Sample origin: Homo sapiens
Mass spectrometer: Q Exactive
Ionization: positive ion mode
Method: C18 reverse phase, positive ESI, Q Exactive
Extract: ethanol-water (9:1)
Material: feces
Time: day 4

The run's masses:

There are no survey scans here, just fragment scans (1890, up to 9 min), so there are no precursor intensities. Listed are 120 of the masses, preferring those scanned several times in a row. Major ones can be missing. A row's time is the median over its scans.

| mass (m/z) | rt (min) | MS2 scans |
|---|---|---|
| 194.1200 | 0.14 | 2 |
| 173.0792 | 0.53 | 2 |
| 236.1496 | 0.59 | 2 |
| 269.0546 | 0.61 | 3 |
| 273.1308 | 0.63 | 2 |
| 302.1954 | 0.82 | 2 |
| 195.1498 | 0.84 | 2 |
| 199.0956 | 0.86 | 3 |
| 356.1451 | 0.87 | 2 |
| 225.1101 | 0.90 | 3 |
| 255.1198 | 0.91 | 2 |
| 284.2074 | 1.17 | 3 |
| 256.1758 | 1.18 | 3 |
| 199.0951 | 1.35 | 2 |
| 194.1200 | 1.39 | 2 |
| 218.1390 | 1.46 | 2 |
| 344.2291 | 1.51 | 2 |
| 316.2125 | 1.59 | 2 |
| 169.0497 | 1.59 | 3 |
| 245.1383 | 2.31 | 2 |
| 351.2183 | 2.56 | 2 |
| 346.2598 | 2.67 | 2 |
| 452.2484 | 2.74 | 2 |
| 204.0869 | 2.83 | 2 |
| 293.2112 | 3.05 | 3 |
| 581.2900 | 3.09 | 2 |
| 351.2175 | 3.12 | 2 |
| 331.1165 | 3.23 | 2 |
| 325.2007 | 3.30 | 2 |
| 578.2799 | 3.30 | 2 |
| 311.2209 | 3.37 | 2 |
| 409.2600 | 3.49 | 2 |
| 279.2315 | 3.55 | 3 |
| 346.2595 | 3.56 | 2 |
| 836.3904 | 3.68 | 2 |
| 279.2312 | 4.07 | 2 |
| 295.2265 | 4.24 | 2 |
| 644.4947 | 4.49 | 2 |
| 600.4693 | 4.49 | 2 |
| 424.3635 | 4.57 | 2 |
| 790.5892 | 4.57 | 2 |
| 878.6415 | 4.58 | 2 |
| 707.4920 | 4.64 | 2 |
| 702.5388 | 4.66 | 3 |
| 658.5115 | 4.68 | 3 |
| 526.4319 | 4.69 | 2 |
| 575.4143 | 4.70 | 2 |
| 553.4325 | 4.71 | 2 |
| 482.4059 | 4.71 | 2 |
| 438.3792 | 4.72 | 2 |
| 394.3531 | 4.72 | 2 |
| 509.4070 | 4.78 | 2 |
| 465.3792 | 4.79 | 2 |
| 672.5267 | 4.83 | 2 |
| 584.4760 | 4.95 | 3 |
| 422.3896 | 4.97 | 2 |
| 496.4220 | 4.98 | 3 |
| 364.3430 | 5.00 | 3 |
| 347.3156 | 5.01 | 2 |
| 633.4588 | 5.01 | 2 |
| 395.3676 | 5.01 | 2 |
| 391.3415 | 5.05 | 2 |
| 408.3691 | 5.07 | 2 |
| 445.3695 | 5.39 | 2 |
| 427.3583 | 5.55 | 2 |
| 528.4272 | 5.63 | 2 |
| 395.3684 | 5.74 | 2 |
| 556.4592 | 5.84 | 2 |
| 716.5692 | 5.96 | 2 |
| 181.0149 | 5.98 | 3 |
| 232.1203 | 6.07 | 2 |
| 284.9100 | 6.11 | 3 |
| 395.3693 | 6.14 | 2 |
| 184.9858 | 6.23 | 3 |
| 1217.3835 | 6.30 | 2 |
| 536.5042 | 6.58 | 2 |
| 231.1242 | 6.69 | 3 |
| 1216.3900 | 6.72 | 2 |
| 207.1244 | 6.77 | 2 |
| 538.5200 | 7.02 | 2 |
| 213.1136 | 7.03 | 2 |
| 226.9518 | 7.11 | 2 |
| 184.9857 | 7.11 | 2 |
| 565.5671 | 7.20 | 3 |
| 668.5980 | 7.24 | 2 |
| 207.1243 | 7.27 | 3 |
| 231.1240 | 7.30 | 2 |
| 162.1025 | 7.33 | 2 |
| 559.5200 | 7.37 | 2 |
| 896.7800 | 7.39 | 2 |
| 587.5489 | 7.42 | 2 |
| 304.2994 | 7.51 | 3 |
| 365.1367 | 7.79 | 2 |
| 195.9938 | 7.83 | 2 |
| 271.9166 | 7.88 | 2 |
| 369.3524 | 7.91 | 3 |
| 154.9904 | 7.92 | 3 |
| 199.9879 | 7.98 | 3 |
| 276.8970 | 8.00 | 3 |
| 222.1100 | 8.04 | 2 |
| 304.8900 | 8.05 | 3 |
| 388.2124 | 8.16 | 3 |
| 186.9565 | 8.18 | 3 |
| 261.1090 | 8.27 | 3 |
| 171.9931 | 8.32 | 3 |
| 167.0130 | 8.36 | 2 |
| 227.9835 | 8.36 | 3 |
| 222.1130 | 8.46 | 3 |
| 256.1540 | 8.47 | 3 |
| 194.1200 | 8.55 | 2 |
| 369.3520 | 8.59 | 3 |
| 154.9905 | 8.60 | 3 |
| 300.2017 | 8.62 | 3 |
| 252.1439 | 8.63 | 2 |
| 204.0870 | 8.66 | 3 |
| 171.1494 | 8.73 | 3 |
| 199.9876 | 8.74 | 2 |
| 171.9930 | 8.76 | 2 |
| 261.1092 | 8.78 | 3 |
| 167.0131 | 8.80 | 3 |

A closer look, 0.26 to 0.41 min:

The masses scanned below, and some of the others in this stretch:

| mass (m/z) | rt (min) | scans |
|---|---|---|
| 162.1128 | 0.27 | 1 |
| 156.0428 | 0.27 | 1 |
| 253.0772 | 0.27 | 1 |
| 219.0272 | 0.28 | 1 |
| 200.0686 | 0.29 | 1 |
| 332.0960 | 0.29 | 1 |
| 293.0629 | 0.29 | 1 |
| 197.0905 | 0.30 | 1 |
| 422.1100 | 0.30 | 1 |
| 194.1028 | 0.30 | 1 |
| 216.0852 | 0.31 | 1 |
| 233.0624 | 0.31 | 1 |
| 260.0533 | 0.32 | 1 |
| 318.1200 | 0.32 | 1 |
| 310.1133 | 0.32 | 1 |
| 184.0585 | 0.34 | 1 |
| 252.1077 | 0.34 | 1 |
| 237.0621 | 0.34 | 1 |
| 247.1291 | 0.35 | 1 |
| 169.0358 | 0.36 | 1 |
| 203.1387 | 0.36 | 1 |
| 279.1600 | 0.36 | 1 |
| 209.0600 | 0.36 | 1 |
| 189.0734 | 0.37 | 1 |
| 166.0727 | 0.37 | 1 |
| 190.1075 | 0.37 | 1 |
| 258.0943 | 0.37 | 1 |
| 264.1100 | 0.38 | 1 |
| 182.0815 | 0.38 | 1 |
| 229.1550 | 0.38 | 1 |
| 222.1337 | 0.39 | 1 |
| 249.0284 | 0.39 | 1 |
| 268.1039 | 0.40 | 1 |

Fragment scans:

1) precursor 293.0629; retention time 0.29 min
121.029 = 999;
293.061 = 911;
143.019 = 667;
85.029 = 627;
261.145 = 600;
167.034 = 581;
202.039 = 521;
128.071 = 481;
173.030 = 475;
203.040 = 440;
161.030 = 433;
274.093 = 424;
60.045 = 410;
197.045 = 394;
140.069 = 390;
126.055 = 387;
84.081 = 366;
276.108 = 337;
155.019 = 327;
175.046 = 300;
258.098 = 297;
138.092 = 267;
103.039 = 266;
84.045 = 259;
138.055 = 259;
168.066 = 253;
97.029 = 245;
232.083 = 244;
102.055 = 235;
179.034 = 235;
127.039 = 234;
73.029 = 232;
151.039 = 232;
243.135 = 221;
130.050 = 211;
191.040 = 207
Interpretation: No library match. No formula scored well. Small ions: 138.055 C7H8NO2+, 130.050 C5H8NO3+, 128.071 C6H10NO2+, 127.039 C6H7O3+, 103.039 C4H7O3+, 102.055 C4H8NO2+, 97.029 C5H5O2+, 85.029 C4H5O2+, 84.081 C5H10N+, 84.045 C4H6NO+, 73.029 C3H5O2+, 60.045 C2H6NO+. Possible markers: 84.081 (lysine or pipecolate immonium), 84.045 (glutamate or glutamine fragment).

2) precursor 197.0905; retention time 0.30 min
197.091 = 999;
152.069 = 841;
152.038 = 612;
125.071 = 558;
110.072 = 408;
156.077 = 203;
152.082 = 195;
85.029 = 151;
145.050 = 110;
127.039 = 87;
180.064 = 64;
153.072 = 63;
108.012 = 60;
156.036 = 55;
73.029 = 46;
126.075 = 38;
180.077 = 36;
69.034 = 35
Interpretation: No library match. No formula scored well. Mass differences fit CH3NO to 152.069. Small ions: 152.082 C7H10N3O+, 125.071 C6H9N2O+, 85.029 C4H5O2+, 73.029 C3H5O2+.

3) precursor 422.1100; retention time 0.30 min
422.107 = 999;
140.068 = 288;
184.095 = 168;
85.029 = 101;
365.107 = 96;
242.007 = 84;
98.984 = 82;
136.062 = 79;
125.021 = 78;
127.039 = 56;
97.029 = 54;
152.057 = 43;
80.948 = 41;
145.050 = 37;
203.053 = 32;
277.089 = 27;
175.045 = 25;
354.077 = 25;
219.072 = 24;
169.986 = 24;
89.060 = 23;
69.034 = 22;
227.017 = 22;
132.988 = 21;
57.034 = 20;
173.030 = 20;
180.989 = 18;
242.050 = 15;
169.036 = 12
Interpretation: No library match. No formula scored well. Small ions: 127.039 C6H7O3+, 89.060 C4H9O2+, 85.029 C4H5O2+, 69.034 C4H5O+, 57.034 C3H5O+.

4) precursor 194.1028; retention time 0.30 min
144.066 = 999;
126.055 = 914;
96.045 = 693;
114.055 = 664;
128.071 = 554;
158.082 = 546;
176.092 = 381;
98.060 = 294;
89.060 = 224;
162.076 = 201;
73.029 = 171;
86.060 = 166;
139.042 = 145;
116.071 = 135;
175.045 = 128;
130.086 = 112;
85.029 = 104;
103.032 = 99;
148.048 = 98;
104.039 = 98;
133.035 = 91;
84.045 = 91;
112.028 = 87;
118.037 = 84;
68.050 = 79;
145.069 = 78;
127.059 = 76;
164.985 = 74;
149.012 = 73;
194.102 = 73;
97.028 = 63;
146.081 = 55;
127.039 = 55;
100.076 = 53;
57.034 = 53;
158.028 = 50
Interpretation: C7H16NO5+; most likely C7H15NO5 as [M+H]+. No structure assigned. Estimated probability 0.99.
Peak assignments:
194.102 = precursor
176.092 = C7H14NO4+ loss of H2O
162.076 = C6H12NO4+ loss of CH4O
158.082 = C7H12NO3+ loss of 2 H2O
146.081 = C6H12NO3+ loss of CH4O2
144.066 = C6H10NO3+
130.086 = C6H12NO2+ loss of CH2O2 + H2O
128.071 = C6H10NO2+
127.039 = C6H7O3+
126.055 = C6H8NO2+
116.071 = C5H10NO2+ loss of C2H6O3
114.055 = C5H8NO2+
100.076 = C5H10NO+ loss of C2H6O4
98.060 = C5H8NO+
97.028 = C5H5O2+
96.045 = C5H6NO+
89.060 = C4H9O2+
86.060 = C4H8NO+
85.029 = C4H5O2+
84.045 = C4H6NO+
73.029 = C3H5O2+
68.050 = C4H6N+
57.034 = C3H5O+
Ranked candidates for C7H15NO5 [M+H]+:
3-amino-6-(hydroxymethyl)-4-methoxyoxane-2,5-diol, COC1C(N)C(O)OC(CO)C1O, p=24%
2-amino-3,5,6-trihydroxy-4-methoxyhexanal, COC(C(O)CO)C(O)C(N)C=O, p=19%
3-amino-6-(hydroxymethyl)-5-methoxyoxane-2,4-diol, COC1C(CO)OC(O)C(N)C1O, p=6%
5-amino-2-(hydroxymethyl)-6-methoxyoxane-3,4-diol, COC1OC(CO)C(O)C(O)C1N, p=3%
something else, p=48%

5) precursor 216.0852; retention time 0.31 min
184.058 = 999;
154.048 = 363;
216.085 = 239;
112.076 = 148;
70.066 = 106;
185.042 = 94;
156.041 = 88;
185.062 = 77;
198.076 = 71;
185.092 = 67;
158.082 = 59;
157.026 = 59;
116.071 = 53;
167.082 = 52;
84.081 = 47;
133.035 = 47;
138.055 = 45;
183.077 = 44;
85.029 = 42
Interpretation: Elutes with scan 4, and the two masses fit one molecule, C7H15NO5, as [M+H]+ there and [M+Na]+ here. That would make the ion C7H15NNaO5+.
Peak assignments:
216.085 = precursor
185.042 = C6H10NaO5+ loss of CH5N
184.058 = C6H11NNaO4+ loss of CH4O
158.082 = C7H12NO3+
154.048 = C5H9NNaO3+ loss of C2H6O2
138.055 = C7H8NO2+
116.071 = C5H10NO2+
112.076 = C6H10NO+
85.029 = C4H5O2+
84.081 = C5H10N+
70.066 = C4H8N+

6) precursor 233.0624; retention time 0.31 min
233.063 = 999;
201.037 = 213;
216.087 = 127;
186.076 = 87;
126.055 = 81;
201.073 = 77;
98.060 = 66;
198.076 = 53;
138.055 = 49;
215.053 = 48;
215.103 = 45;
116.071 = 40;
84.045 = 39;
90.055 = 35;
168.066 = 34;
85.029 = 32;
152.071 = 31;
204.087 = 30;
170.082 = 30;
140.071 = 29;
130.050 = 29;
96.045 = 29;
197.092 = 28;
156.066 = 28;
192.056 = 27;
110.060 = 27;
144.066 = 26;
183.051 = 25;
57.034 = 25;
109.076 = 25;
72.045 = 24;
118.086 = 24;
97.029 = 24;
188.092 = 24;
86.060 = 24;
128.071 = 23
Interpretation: Composition C7H14NaO7+; not identified further. This scan alone may not settle the call.

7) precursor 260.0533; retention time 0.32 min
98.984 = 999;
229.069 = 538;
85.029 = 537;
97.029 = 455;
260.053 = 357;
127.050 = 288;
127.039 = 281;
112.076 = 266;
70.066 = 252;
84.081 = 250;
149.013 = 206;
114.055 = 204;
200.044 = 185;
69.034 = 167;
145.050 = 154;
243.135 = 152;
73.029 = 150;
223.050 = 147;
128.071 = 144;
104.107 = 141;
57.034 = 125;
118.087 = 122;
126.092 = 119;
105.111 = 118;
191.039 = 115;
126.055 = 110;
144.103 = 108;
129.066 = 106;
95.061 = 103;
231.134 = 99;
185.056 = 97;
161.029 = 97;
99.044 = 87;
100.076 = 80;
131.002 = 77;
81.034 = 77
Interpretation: C6H15NO8P+; most likely C6H14NO8P as [M+H]+. No structure assigned. Estimated probability 0.77.
Peak assignments:
260.053 = precursor
128.071 = C6H10NO2+
127.039 = C6H7O3+
126.055 = C6H8NO2+
118.087 = C5H12NO2+
114.055 = C5H8NO2+
112.076 = C6H10NO+
104.107 = C5H14NO+
100.076 = C5H10NO+
99.044 = C5H7O2+
98.984 = H4O4P+
97.029 = C5H5O2+
85.029 = C4H5O2+
84.081 = C5H10N+
81.034 = C5H5O+
73.029 = C3H5O2+
70.066 = C4H8N+
69.034 = C4H5O+
57.034 = C3H5O+
Ranked candidates for C6H14NO8P [M+H]+:
NC1OC(COP(=O)(O)O)C(O)C(O)C1O, p=6%
Glucosamine-1P, NC1C(OP(=O)(O)O)OC(CO)C(O)C1O, p=5%
something else, p=89%

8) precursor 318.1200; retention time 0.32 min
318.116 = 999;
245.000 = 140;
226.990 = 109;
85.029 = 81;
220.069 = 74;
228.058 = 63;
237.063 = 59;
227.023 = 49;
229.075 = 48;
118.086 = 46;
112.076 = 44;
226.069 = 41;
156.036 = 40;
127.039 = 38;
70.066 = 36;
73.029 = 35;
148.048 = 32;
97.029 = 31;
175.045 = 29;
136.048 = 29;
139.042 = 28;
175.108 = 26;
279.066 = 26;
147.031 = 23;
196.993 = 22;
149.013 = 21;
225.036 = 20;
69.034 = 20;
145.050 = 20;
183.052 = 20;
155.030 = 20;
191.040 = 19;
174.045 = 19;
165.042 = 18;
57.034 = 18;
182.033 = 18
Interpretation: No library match. No formula scored well. Small ions: 127.039 C6H7O3+, 118.086 C5H12NO2+, 112.076 C6H10NO+, 97.029 C5H5O2+, 85.029 C4H5O2+, 73.029 C3H5O2+, 70.066 C4H8N+, 69.034 C4H5O+, 57.034 C3H5O+. Possible markers: 70.066 (proline immonium).

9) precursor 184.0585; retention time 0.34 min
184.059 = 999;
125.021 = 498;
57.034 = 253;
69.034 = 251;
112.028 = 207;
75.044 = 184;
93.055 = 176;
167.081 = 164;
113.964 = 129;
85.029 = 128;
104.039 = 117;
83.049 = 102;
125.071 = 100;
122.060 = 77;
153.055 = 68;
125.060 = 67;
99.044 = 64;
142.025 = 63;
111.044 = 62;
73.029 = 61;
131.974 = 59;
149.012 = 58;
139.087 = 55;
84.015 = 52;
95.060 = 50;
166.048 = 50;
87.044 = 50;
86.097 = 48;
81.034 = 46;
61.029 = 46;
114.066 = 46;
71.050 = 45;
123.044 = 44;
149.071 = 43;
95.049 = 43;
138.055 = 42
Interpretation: Ion formula probably C6H11NNaO4+. Estimated probability 0.66.
Peak assignments:
184.059 = precursor
166.048 = C6H9NNaO3+ loss of H2O
125.021 = C4H6NaO3+ loss of C2H5NO
111.044 = C6H7O2+
99.044 = C5H7O2+ loss of CH4NNaO2
95.049 = C6H7O+
93.055 = C3H9O3+ loss of C3H2NNaO
87.044 = C4H7O2+ loss of C2H4NNaO2
85.029 = C4H5O2+ loss of C2H6NNaO2
83.049 = C5H7O+
81.034 = C5H5O+
75.044 = C3H7O2+
73.029 = C3H5O2+
71.050 = C4H7O+
69.034 = C4H5O+
61.029 = C2H5O2+
57.034 = C3H5O+
Ranked candidates for C6H11NO4 [M+Na]+:
Aminoadipate, NC(CCCC(=O)O)C(=O)O, p=26%
something else, p=74%

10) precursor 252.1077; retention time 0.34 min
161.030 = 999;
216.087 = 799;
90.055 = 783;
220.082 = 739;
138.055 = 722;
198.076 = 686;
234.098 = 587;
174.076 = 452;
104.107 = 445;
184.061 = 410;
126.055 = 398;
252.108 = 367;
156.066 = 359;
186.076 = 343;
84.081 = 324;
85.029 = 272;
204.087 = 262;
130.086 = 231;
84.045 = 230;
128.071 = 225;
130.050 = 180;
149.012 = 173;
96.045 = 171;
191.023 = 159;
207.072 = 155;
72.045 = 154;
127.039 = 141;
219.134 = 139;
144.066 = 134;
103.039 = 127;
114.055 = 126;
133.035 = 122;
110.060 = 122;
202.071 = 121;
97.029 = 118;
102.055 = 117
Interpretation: Composition C9H18NO7+; not identified further. Estimated probability 0.99.
Peak assignments:
252.108 = precursor
234.098 = C9H16NO6+ loss of H2O
220.082 = C8H14NO6+ loss of CH4O
216.087 = C9H14NO5+ loss of 2 H2O
204.087 = C8H14NO5+ loss of CH4O2
202.071 = C8H12NO5+
198.076 = C9H12NO4+ loss of 3 H2O
186.076 = C8H12NO4+
184.061 = C8H10NO4+
174.076 = C7H12NO4+ loss of C2H6O3
156.066 = C7H10NO3+
144.066 = C6H10NO3+
138.055 = C7H8NO2+
130.086 = C6H12NO2+
130.050 = C5H8NO3+
128.071 = C6H10NO2+
127.039 = C6H7O3+
126.055 = C6H8NO2+
114.055 = C5H8NO2+
110.060 = C6H8NO+
104.107 = C5H14NO+
103.039 = C4H7O3+
102.055 = C4H8NO2+
97.029 = C5H5O2+
96.045 = C5H6NO+
90.055 = C3H8NO2+
85.029 = C4H5O2+
84.081 = C5H10N+
84.045 = C4H6NO+
72.045 = C3H6NO+

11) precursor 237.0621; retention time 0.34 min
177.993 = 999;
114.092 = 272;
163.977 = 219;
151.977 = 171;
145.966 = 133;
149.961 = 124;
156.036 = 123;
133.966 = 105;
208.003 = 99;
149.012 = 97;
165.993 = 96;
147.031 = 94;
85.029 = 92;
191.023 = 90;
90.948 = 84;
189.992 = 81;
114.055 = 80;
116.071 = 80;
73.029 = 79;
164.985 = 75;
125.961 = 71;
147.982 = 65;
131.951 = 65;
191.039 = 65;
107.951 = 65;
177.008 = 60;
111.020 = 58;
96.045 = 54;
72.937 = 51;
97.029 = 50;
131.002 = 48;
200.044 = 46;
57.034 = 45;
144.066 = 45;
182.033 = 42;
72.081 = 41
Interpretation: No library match. No formula scored well. Small ions: 116.071 C5H10NO2+, 114.055 C5H8NO2+, 96.045 C5H6NO+, 85.029 C4H5O2+, 73.029 C3H5O2+.

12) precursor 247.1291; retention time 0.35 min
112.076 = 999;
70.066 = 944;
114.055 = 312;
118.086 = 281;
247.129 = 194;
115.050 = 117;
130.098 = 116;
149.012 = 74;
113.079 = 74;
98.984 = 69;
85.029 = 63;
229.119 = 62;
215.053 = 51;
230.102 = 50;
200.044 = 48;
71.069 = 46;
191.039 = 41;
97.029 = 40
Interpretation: Composition C10H19N2O5+; not identified further. Estimated probability 0.97. Likely class: Carboxylic acids and derivatives.
Peak assignments:
247.129 = precursor
230.102 = C10H16NO5+ loss of NH3
229.119 = C10H17N2O4+ loss of H2O
118.086 = C5H12NO2+
115.050 = C4H7N2O2+
114.055 = C5H8NO2+
112.076 = C6H10NO+
97.029 = C5H5O2+
85.029 = C4H5O2+
70.066 = C4H8N+

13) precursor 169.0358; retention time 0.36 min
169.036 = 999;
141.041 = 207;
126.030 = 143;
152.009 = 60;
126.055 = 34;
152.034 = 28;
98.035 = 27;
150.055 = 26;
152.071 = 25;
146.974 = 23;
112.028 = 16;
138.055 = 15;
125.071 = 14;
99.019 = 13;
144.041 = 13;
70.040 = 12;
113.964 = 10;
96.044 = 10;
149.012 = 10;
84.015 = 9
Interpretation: [M+H]+ of C5H4N4O3; probably Uric acid, O=c1[nH]c(=O)c2[nH]c(O)nc2[nH]1 or a near isomer. This scan alone may not settle the call. Estimated probability 0.73.
Peak assignments:
169.036 = precursor
141.041 = C4H5N4O2+ loss of CO
126.030 = C4H4N3O2+ loss of HNCO
99.019 = C3H3N2O2+ loss of C2H2N2O
98.035 = C3H4N3O+ loss of C2HNO2
Ranked candidates for C5H4N4O3 [M+H]+:
Uric acid, O=c1[nH]c(=O)c2[nH]c(O)nc2[nH]1, p=46%
2,4-dihydro-1H-pyrazolo[4,3-d]pyrimidine-3,5,7-trione, O=c1[nH]c(=O)c2[nH][nH]c(=O)c2[nH]1, p=4%
something else, p=50%

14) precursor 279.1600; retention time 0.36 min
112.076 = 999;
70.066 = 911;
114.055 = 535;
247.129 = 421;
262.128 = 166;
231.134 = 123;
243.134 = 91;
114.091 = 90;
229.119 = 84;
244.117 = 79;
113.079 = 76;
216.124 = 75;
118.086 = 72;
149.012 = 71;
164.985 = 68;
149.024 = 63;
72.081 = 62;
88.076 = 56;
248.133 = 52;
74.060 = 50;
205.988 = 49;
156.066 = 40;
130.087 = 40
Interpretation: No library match. No formula scored well. Small ions: 118.086 C5H12NO2+, 114.055 C5H8NO2+, 88.076 C4H10NO+, 72.081 C4H10N+, 70.066 C4H8N+. Possible markers: 70.066 (proline immonium).

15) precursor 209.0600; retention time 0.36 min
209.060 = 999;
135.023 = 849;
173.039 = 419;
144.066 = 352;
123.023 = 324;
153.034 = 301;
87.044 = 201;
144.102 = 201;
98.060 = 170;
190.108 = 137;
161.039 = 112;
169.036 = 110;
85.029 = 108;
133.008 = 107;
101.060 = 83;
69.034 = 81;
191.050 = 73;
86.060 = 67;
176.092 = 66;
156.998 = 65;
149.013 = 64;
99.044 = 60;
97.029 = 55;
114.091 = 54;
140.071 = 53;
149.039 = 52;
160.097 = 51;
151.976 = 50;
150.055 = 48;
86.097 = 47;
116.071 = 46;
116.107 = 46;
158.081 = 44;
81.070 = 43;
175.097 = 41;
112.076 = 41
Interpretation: Likely calcium adduct ion: CaC8H13N2O2+. Estimated probability 0.61.

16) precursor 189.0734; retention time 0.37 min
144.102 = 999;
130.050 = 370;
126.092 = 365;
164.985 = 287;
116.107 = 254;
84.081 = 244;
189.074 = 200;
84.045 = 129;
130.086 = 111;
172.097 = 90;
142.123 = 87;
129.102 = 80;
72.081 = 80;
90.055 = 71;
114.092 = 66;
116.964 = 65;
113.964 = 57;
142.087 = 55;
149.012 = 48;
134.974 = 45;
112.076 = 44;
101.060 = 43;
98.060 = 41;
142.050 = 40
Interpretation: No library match. No formula scored well. Small ions: 130.050 C5H8NO3+, 84.081 C5H10N+, 84.045 C4H6NO+. Possible markers: 84.081 (lysine or pipecolate immonium).

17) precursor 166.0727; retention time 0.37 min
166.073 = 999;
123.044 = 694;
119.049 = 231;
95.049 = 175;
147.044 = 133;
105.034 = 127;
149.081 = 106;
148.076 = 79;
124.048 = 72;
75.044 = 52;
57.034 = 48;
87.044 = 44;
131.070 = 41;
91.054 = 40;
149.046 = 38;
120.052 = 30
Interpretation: Ion formula probably C6H8N5O+. Another ion of the same compound would help confirm this.

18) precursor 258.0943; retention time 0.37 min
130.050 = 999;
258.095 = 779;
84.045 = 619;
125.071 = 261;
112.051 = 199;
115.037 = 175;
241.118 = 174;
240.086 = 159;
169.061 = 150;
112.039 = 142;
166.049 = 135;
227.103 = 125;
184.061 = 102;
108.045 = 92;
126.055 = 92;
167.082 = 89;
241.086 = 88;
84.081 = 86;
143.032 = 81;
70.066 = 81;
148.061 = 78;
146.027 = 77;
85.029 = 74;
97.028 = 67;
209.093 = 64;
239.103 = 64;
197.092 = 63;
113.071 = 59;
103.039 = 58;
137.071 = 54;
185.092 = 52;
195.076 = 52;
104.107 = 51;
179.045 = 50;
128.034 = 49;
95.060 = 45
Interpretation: Ion formula probably C9H17NNaO6+. Another ion of the same compound would help confirm this. Estimated probability 0.70.
Peak assignments:
258.095 = precursor
184.061 = C8H10NO4+
148.061 = C5H10NO4+
143.032 = C4H8NaO4+
130.050 = C5H8NO3+
128.034 = C5H6NO3+
126.055 = C6H8NO2+
115.037 = C3H8NaO3+
112.039 = C5H6NO2+
108.045 = C6H6NO+
104.107 = C5H14NO+
103.039 = C4H7O3+
97.028 = C5H5O2+
85.029 = C4H5O2+
84.081 = C5H10N+
84.045 = C4H6NO+
70.066 = C4H8N+

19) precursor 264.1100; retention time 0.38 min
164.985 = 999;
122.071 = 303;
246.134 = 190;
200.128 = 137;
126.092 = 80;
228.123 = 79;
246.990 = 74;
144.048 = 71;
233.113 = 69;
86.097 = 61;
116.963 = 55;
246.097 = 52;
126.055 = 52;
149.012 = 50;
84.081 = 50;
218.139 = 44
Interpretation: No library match. No formula scored well. Small ions: 126.055 C6H8NO2+, 122.071 C6H8N3+, 86.097 C5H12N+.

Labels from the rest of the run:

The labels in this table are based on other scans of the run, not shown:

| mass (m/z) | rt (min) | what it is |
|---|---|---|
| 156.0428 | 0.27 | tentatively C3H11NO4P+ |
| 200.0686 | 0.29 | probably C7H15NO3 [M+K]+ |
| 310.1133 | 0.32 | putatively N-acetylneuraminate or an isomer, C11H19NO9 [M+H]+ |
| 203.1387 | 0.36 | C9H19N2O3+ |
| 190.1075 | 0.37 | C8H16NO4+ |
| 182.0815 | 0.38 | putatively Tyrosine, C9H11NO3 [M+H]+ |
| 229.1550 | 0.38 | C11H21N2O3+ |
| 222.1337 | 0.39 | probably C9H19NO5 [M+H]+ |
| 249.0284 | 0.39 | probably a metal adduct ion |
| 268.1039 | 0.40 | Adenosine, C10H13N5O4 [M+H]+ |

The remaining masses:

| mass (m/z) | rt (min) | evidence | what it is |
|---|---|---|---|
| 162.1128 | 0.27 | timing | probably [M+H]+ of the molecule that gives 200.0686 (C7H15NO3) |
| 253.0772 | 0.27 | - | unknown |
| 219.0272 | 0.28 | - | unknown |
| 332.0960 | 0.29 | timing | probably [M+Na]+ of the molecule that gives 310.1133 (putatively N-acetylneuraminate or an isomer) |
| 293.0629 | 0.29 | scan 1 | unknown |
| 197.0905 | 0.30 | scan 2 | unknown |
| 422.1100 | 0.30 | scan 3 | unknown |
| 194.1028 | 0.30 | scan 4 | probably C7H15NO5 [M+H]+ |
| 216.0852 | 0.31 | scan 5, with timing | probably [M+Na]+ of the molecule that gives 194.1028 (C7H15NO5) |
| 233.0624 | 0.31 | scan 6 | probably C7H14NaO7+ |
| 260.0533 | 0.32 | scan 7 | probably C6H14NO8P [M+H]+ |
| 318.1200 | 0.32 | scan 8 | unknown |
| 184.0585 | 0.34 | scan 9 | tentatively C6H11NNaO4+ |
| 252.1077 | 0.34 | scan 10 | C9H18NO7+ |
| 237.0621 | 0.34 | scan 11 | unknown |
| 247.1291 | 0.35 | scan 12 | C10H19N2O5+ |
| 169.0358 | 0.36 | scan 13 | likely Uric acid or an isomer, C5H4N4O3 [M+H]+ |
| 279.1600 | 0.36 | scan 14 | unknown |
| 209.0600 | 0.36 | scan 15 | probably a calcium adduct ion |
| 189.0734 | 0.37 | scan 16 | unknown |
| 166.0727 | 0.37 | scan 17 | tentatively C6H8N5O+ |
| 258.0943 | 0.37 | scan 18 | tentatively C9H17NNaO6+ |
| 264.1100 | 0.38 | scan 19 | unknown |

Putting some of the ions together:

- At 0.29 min, 2 masses probably come from one molecule, C7H15NO3: 200.0686 [M+K]+ and 162.1128 [M+H]+.
- At 0.30 min, 2 masses probably come from one molecule, C7H15NO5: 194.1028 [M+H]+ and 216.0852 [M+Na]+.
- At 0.32 min, 2 masses probably come from one molecule, putatively N-acetylneuraminate or an isomer (C11H19NO9): 310.1133 [M+H]+ and 332.0960 [M+Na]+.